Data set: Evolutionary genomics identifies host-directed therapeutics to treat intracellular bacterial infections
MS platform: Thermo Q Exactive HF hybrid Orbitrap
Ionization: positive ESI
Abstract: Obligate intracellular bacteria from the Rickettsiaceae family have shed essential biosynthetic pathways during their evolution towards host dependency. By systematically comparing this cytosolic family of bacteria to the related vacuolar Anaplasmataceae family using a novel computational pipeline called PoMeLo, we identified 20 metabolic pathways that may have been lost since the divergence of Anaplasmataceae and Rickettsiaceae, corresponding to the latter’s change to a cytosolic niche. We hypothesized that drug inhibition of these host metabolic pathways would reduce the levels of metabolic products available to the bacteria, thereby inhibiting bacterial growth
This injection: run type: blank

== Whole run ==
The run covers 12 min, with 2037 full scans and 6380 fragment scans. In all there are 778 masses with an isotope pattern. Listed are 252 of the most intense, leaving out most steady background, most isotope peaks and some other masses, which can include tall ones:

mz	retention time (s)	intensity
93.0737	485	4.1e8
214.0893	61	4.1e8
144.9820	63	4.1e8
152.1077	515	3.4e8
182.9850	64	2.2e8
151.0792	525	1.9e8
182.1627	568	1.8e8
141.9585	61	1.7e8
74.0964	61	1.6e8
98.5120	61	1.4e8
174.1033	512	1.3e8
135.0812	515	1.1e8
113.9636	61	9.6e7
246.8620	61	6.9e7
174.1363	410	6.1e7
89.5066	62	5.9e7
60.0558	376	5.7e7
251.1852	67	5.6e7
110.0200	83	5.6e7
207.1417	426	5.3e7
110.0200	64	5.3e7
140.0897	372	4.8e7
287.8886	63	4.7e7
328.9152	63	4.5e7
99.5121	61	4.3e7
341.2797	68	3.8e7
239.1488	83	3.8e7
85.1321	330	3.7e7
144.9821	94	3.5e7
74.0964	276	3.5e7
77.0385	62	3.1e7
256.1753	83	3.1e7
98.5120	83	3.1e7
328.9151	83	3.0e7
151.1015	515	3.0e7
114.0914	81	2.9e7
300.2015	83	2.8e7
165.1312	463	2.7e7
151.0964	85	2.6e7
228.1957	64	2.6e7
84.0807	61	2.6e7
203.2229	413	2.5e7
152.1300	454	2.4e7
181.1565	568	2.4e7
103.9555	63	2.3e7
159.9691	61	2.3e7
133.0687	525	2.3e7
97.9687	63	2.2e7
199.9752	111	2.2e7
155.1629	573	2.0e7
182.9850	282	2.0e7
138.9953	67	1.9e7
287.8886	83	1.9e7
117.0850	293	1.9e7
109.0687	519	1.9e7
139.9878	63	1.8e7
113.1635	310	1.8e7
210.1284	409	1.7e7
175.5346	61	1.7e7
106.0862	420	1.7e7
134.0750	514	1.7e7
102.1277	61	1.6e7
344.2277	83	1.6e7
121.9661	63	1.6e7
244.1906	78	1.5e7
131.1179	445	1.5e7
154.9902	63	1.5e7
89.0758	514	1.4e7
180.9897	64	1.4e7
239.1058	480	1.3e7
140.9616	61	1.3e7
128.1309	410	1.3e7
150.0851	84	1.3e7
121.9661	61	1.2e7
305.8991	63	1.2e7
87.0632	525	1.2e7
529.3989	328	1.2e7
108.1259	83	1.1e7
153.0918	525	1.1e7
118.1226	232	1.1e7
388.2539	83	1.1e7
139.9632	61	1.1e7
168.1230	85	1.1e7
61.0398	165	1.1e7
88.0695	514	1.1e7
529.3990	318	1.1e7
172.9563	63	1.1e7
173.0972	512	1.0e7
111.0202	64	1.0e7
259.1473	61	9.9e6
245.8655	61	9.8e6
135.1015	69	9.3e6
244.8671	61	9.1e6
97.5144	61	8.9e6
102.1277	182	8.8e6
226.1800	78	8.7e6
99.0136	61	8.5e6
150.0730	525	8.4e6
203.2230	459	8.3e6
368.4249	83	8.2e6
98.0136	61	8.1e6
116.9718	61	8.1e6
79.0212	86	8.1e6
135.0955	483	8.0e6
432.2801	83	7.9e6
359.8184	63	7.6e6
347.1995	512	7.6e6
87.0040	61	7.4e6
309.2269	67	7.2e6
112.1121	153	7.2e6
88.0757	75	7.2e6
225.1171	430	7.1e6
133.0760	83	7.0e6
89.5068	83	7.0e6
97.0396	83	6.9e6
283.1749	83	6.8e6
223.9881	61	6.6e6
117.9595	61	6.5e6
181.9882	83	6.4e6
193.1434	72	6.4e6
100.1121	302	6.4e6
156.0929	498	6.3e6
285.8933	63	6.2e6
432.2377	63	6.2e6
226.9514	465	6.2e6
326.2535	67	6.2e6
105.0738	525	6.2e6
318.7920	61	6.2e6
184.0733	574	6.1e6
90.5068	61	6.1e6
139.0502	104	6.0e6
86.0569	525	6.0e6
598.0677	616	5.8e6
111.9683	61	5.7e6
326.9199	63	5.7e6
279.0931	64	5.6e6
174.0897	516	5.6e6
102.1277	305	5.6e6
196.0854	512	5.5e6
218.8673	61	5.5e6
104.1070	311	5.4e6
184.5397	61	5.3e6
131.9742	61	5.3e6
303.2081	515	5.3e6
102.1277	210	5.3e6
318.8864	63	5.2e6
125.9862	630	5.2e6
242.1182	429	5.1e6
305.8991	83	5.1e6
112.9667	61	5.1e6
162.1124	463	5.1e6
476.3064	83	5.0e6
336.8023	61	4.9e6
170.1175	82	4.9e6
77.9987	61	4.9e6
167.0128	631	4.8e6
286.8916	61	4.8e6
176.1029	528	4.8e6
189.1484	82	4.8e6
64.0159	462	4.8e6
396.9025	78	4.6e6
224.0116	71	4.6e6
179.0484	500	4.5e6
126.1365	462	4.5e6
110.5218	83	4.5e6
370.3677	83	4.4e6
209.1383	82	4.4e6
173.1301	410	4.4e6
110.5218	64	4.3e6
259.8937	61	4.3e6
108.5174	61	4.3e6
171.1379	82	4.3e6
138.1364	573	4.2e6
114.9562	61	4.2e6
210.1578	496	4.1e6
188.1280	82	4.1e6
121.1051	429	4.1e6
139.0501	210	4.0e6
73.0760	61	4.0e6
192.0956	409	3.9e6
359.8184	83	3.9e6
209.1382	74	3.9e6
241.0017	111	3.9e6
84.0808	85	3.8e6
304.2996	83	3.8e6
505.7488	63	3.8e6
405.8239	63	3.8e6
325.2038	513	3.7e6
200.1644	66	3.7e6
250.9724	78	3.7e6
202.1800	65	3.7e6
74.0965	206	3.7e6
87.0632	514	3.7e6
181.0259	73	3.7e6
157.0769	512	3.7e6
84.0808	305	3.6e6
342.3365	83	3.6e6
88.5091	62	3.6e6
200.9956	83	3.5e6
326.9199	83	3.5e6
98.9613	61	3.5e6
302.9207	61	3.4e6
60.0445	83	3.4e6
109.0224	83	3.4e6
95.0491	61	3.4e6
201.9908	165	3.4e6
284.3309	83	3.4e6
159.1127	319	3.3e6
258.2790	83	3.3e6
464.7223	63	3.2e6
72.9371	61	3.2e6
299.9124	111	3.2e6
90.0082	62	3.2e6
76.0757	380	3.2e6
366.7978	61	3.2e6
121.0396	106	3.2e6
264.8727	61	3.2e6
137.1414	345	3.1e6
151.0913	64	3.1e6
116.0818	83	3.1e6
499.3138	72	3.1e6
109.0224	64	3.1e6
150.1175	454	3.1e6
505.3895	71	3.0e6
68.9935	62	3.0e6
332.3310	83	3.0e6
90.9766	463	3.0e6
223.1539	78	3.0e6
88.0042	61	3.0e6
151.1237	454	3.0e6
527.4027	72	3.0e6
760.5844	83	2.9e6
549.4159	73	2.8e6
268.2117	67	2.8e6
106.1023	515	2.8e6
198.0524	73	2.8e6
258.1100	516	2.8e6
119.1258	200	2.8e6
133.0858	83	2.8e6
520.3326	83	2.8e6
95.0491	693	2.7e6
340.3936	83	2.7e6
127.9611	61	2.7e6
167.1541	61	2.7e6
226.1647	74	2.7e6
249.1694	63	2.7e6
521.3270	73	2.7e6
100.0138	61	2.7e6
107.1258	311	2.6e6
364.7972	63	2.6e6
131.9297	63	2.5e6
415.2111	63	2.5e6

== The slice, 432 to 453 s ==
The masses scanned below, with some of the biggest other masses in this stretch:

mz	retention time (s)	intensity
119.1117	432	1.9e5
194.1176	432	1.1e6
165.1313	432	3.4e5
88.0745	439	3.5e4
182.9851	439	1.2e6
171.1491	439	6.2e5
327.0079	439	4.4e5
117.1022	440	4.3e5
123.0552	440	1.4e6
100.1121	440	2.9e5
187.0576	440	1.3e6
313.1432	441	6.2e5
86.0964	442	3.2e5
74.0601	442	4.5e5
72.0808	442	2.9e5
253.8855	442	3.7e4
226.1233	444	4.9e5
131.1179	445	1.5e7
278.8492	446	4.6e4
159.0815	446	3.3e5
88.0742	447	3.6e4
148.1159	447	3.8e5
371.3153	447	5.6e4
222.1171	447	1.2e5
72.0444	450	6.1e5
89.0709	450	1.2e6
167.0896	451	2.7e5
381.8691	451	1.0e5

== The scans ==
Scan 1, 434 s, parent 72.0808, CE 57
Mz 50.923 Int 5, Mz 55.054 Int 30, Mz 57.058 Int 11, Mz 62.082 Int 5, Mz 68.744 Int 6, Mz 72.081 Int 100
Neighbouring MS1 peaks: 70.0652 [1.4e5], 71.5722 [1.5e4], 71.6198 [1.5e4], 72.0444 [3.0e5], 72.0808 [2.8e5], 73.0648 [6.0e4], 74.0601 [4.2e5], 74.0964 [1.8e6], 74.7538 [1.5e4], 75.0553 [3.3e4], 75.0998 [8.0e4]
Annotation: Composition C4H10N+; not identified further. Possibly formed in the source. The spectrum may be mixed.
Peak formulas, by exact mass:
  m/z 55.054 C4H7+ (NH3 lost)
  m/z 72.081 precursor

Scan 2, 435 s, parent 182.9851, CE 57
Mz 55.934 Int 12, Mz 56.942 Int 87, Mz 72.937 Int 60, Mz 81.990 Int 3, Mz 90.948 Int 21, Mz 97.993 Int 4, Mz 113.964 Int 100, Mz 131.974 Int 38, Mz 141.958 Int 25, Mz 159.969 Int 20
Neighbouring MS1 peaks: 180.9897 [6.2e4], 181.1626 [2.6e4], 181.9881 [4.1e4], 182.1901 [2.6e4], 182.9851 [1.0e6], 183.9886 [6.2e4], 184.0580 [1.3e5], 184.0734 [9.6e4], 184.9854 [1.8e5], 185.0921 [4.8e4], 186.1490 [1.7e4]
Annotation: Reads as inorganic or metal-containing ion.

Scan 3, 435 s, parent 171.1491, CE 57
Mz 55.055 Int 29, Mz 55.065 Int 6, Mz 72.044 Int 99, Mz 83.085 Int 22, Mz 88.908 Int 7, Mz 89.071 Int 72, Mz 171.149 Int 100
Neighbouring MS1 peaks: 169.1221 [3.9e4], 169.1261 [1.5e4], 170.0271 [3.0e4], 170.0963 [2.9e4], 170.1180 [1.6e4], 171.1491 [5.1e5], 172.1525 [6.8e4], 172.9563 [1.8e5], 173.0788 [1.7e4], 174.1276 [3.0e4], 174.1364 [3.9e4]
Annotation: [M+H]+ of C9H18N2O, probably 3-Cyclohexyl-1,1-dimethylurea, CN(C)C(=O)NC1CCCCC1.
Chance of each structure for C9H18N2O [M+H]+:
  3-Cyclohexyl-1,1-dimethylurea, CN(C)C(=O)NC1CCCCC1 (71%)
  something else (29%)
Peak formulas, by exact mass:
  m/z 55.055 C4H7+
  m/z 72.044 C3H6NO+ (C6H13N lost)
  m/z 83.085 C6H11+ (*C1CCCCC1)
  m/z 89.071 C3H9N2O+ (C6H10 lost)
  m/z 171.149 precursor

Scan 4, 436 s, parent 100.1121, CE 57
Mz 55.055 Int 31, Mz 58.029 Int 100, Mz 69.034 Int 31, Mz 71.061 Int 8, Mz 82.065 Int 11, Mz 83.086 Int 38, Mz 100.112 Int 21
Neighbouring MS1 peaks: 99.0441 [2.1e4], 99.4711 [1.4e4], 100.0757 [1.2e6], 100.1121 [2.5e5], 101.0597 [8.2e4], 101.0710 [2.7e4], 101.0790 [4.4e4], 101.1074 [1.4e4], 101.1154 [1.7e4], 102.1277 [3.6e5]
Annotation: Composition C6H14N+; not identified further. The spectrum may be mixed.

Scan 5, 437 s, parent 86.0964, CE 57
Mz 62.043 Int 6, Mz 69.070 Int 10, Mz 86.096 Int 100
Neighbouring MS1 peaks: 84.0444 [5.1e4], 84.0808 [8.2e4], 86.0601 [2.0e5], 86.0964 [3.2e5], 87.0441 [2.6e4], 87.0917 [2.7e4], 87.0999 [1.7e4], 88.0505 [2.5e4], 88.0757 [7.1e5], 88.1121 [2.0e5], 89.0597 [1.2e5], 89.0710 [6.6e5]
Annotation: Composition C5H12N+; not identified further. A better scan would help confirm this.
Peak formulas, by exact mass:
  m/z 69.070 C5H9+ (NH3 lost)
  m/z 86.096 precursor

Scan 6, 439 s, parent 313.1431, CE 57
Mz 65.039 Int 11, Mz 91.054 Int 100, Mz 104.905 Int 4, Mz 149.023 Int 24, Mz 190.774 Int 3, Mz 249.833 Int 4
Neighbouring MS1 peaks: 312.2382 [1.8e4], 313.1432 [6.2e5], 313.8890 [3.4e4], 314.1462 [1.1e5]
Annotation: [M+H]+ of C19H20O4; probably Benzyl butyl phthalate, CCCCOC(=O)c1ccccc1C(=O)OCc1ccccc1 or a near isomer. Likely class: Benzene and substituted derivatives.
Peak formulas, by exact mass:
  m/z 65.039 C5H5+
  m/z 91.054 C7H7+
  m/z 149.023 C8H5O3+

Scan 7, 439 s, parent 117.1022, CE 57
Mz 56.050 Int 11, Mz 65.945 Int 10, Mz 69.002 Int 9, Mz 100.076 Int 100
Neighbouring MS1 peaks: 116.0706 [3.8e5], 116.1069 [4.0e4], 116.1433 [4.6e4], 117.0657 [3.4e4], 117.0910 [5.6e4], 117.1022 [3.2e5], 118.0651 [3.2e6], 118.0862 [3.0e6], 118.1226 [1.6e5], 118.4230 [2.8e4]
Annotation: C5H13N2O+; most likely C5H12N2O as [M+H]+. No structure assigned.
Chance of each structure for C5H12N2O [M+H]+:
  5-Aminopentanamide, NCCCCC(N)=O (12%)
  something else (88%)
Peak formulas, by exact mass:
  m/z 56.050 C3H6N+ (C2H7NO lost)
  m/z 100.076 C5H10NO+ (NH3 lost)

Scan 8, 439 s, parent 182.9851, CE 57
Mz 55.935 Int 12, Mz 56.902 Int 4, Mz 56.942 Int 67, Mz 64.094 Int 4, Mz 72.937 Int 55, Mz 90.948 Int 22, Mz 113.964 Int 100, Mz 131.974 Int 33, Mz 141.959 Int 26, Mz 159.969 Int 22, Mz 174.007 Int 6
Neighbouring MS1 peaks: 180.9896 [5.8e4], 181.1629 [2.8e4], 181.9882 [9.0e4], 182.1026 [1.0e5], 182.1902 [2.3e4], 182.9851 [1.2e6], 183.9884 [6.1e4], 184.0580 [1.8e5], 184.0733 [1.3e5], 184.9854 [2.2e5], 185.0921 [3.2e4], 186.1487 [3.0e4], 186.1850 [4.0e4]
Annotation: Reads as inorganic or metal-containing ion.

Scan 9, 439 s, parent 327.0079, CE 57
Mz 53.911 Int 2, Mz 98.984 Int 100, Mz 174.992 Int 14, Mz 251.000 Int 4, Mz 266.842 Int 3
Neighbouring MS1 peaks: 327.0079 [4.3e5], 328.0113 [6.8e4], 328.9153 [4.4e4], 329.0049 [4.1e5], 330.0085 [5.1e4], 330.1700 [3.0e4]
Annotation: Best ion formula, uncertain: C9H19Cl3O4P+.
Chance of each structure for C9H18Cl3O4P [M+H]+:
  Tris(2-chloropropyl) phosphate, CC(Cl)COP(=O)(OCC(C)Cl)OCC(C)Cl (38%)
  Tris(1-chloro-2-propyl)phosphate, CC(CCl)OP(=O)(OC(C)CCl)OC(C)CCl (17%)
  bis(1-chloropropan-2-yl) 2-chloropropyl phosphate, CC(Cl)COP(=O)(OC(C)CCl)OC(C)CCl (6%)
  1-chloropropan-2-yl bis(2-chloropropyl) phosphate, CC(Cl)COP(=O)(OCC(C)Cl)OC(C)CCl (4%)
  Tris(3-chloropropyl) phosphate, O=P(OCCCCl)(OCCCCl)OCCCCl (4%)
  something else (31%)

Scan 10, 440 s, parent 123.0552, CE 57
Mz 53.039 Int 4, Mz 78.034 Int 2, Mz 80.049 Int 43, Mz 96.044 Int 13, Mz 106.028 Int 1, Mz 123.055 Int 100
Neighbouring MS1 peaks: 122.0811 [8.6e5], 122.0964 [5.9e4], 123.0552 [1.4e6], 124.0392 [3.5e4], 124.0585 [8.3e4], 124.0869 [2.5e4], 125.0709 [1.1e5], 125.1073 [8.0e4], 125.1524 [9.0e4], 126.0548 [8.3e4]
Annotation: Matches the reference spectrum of Nicotinamide. Formula C6H6N2O, ion [M+H]+, structure NC(=O)c1cccnc1. Class: Organoheterocyclic compounds / Pyridines and derivatives.
Peak formulas, by exact mass:
  m/z 53.039 C4H5+ (C2H2N2O lost)
  m/z 78.034 C5H4N+ (CH3NO lost)
  m/z 80.049 C5H6N+ (HNCO lost)
  m/z 96.044 C5H6NO+ (HCN lost)
  m/z 106.028 C6H4NO+ (NH3 lost)
  m/z 123.055 precursor

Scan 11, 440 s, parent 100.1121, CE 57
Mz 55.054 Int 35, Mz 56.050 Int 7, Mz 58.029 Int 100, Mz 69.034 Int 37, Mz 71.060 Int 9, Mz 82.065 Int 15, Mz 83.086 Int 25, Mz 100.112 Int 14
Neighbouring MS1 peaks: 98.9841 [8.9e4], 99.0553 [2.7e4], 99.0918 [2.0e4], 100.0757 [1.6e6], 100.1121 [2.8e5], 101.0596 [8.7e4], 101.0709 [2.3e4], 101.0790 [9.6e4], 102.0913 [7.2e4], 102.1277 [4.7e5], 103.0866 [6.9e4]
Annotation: Composition C6H14N+; not identified further. The spectrum may be mixed.

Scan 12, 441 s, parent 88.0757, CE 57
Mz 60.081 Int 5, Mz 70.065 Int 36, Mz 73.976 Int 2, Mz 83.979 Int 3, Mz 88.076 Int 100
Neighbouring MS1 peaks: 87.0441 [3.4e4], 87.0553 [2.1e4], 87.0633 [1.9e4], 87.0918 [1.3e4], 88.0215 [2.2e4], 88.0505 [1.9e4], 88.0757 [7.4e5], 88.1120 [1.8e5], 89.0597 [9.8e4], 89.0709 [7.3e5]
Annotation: C4H10NO+; most likely C4H9NO as [M+H]+. No structure assigned.
Chance of each structure for C4H9NO [M+H]+:
  2-(1-Aziridinyl)ethanol, OCCN1CC1 (14%)
  2-aminobut-3-en-2-ol, C=CC(C)(N)O (4%)
  (1-methylaziridin-2-yl)methanol, CN1CC1CO (4%)
  something else (78%)
Peak formulas, by exact mass:
  m/z 60.081 C3H10N+ (CO lost)
  m/z 70.065 C4H8N+ (H2O lost)
  m/z 88.076 precursor

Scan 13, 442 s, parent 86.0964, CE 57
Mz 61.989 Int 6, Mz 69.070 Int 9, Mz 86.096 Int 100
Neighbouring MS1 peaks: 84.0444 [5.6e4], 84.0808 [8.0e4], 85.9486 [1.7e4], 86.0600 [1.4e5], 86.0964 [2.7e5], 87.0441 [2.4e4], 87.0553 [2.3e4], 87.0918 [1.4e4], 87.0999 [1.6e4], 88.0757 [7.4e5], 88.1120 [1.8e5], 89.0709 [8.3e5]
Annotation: Composition C5H12N+; not identified further. A better scan would help confirm this.
Peak formulas, by exact mass:
  m/z 69.070 C5H9+ (NH3 lost)
  m/z 86.096 precursor

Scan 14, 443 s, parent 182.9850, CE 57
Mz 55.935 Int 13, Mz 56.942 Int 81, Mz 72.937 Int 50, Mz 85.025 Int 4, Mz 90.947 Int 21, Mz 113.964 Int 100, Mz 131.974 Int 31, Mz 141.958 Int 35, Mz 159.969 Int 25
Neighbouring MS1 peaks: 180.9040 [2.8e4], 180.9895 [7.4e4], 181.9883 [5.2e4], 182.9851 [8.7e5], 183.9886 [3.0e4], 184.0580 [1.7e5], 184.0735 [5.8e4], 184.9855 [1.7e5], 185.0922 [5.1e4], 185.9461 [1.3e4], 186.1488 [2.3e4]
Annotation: Reads as inorganic or metal-containing ion.

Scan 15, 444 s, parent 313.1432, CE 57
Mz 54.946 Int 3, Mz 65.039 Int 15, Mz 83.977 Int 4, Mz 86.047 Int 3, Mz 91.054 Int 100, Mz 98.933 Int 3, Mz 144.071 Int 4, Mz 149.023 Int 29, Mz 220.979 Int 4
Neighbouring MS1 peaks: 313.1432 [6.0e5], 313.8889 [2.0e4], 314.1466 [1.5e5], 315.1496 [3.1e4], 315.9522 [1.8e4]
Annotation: [M+H]+ of C19H20O4; probably Benzyl butyl phthalate, CCCCOC(=O)c1ccccc1C(=O)OCc1ccccc1 or a near isomer. Likely class: Benzene and substituted derivatives.
Peak formulas, by exact mass:
  m/z 65.039 C5H5+
  m/z 91.054 C7H7+
  m/z 149.023 C8H5O3+

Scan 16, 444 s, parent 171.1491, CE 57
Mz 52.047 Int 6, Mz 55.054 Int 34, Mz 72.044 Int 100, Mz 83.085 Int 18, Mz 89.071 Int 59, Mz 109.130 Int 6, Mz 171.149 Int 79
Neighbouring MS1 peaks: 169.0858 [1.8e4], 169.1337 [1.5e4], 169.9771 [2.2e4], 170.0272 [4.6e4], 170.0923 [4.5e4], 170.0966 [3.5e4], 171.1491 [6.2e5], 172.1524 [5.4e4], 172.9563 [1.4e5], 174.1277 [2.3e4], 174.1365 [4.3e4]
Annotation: C9H19N2O+; most likely C9H18N2O as [M+H]+. No structure assigned.
Chance of each structure for C9H18N2O [M+H]+:
  3-Cyclohexyl-1,1-dimethylurea, CN(C)C(=O)NC1CCCCC1 (28%)
  something else (72%)
Peak formulas, by exact mass:
  m/z 55.054 C4H7+
  m/z 72.044 C3H6NO+ (C6H13N lost)
  m/z 83.085 C6H11+ (C3H8N2O lost)
  m/z 89.071 C3H9N2O+ (C6H10 lost)
  m/z 171.149 precursor

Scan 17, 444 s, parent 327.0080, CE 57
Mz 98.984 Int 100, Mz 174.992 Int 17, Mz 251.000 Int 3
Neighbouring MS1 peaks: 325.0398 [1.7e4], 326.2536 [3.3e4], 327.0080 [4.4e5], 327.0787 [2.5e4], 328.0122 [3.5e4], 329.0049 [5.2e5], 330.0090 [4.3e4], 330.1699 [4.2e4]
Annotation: Best ion formula, uncertain: C9H19Cl3O4P+.
Chance of each structure for C9H18Cl3O4P [M+H]+:
  Tris(2-chloropropyl) phosphate, CC(Cl)COP(=O)(OCC(C)Cl)OCC(C)Cl (39%)
  Tris(1-chloro-2-propyl)phosphate, CC(CCl)OP(=O)(OC(C)CCl)OC(C)CCl (17%)
  bis(1-chloropropan-2-yl) 2-chloropropyl phosphate, CC(Cl)COP(=O)(OC(C)CCl)OC(C)CCl (6%)
  1-chloropropan-2-yl bis(2-chloropropyl) phosphate, CC(Cl)COP(=O)(OCC(C)Cl)OC(C)CCl (4%)
  Tris(3-chloropropyl) phosphate, O=P(OCCCCl)(OCCCCl)OCCCCl (4%)
  something else (30%)

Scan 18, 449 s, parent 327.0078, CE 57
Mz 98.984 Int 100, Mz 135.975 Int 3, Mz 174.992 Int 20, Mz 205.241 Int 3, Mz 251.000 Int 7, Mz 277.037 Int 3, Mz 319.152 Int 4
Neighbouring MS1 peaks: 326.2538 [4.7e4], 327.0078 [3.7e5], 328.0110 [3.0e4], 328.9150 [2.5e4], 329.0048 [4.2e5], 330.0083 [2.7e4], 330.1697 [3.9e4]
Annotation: Best ion formula, uncertain: C9H19Cl3O4P+.
Chance of each structure for C9H18Cl3O4P [M+H]+:
  Tris(2-chloropropyl) phosphate, CC(Cl)COP(=O)(OCC(C)Cl)OCC(C)Cl (38%)
  Tris(1-chloro-2-propyl)phosphate, CC(CCl)OP(=O)(OC(C)CCl)OC(C)CCl (17%)
  bis(1-chloropropan-2-yl) 2-chloropropyl phosphate, CC(Cl)COP(=O)(OC(C)CCl)OC(C)CCl (6%)
  1-chloropropan-2-yl bis(2-chloropropyl) phosphate, CC(Cl)COP(=O)(OCC(C)Cl)OC(C)CCl (4%)
  Tris(3-chloropropyl) phosphate, O=P(OCCCCl)(OCCCCl)OCCCCl (4%)
  something else (31%)

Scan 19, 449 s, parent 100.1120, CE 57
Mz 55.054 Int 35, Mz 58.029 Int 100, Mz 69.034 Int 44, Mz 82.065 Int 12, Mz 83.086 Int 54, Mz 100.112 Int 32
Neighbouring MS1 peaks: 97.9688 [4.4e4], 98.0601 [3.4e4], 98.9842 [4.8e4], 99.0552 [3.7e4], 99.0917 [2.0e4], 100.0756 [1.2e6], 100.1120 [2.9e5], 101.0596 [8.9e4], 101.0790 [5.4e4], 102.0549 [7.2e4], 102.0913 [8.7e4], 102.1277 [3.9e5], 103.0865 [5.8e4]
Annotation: [M+H]+, C6H13N, NC1CCCCC1, Cyclohexylamine [level 2]. Class: Organic nitrogen compounds > Organonitrogen compounds.
Peak formulas, by exact mass:
  m/z 55.054 C4H7+ (C2H7N lost)
  m/z 83.086 C6H11+ (NH3 lost)
  m/z 100.112 precursor

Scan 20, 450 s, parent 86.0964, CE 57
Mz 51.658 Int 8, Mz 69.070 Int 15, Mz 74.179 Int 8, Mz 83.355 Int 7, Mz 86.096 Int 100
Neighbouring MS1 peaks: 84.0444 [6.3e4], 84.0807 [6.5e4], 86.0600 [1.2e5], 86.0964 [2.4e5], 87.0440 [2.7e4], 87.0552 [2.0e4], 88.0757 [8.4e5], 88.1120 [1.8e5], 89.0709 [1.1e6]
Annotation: Composition C5H12N+; not identified further. A better scan would help confirm this.

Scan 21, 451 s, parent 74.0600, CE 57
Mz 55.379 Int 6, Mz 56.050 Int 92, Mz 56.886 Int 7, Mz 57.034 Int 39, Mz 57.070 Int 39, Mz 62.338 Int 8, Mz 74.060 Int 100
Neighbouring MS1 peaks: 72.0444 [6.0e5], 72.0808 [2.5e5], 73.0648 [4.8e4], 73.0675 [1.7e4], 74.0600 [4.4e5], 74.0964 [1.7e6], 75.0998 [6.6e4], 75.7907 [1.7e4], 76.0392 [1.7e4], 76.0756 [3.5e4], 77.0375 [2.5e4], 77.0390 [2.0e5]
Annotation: [M+H]+ of C3H7NO; best candidate, uncertain: Aminoacetone, CC(=O)CN. The spectrum may be mixed.
Chance of each structure for C3H7NO [M+H]+:
  Aminoacetone, CC(=O)CN (51%)
  something else (49%)
Peak formulas, by exact mass:
  m/z 56.050 C3H6N+ (H2O lost)
  m/z 57.034 C3H5O+ (NH3 lost)
  m/z 74.060 precursor

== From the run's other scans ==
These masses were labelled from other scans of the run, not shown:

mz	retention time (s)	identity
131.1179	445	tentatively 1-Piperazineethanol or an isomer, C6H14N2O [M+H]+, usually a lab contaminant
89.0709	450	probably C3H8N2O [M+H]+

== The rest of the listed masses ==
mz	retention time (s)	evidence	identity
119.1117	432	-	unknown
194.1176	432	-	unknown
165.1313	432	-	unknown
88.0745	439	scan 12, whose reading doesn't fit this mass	unknown
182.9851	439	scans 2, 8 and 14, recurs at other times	probably an inorganic or metal-containing ion (perhaps background, or a peak's tail)
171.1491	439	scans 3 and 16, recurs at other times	likely 3-Cyclohexyl-1,1-dimethylurea, C9H18N2O [M+H]+ (perhaps background, or a peak's tail)
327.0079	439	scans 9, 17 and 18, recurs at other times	tentatively C9H19Cl3O4P+ (perhaps background, or a peak's tail)
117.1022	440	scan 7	probably C5H12N2O [M+H]+
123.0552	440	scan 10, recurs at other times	putatively Nicotinamide, C6H6N2O [M+H]+ (perhaps background, or a peak's tail)
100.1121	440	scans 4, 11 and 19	putatively Cyclohexylamine, C6H13N [M+H]+, usually a lab contaminant
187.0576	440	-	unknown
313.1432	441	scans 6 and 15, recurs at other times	likely Benzyl butyl phthalate or an isomer, C19H20O4 [M+H]+, usually a lab contaminant (perhaps background, or a peak's tail)
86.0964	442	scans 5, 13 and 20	probably C5H12N+
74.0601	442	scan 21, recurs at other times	tentatively Aminoacetone, C3H7NO [M+H]+ (the spectrum may be mixed) (perhaps background, or a peak's tail)
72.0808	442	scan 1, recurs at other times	C4H10N+ (the spectrum may be mixed) (perhaps background, or a peak's tail)
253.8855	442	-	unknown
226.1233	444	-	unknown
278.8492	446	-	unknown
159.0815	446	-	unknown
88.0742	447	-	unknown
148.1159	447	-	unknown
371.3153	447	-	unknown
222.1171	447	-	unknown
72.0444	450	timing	probably [M+H-NH3]+ of the molecule that gives 89.0709 (C3H8N2O)
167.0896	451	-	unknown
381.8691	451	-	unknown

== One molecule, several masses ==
- At 450 s, 2 masses probably come from one molecule, C3H8N2O: 89.0709 [M+H]+ and 72.0444 [M+H-NH3]+.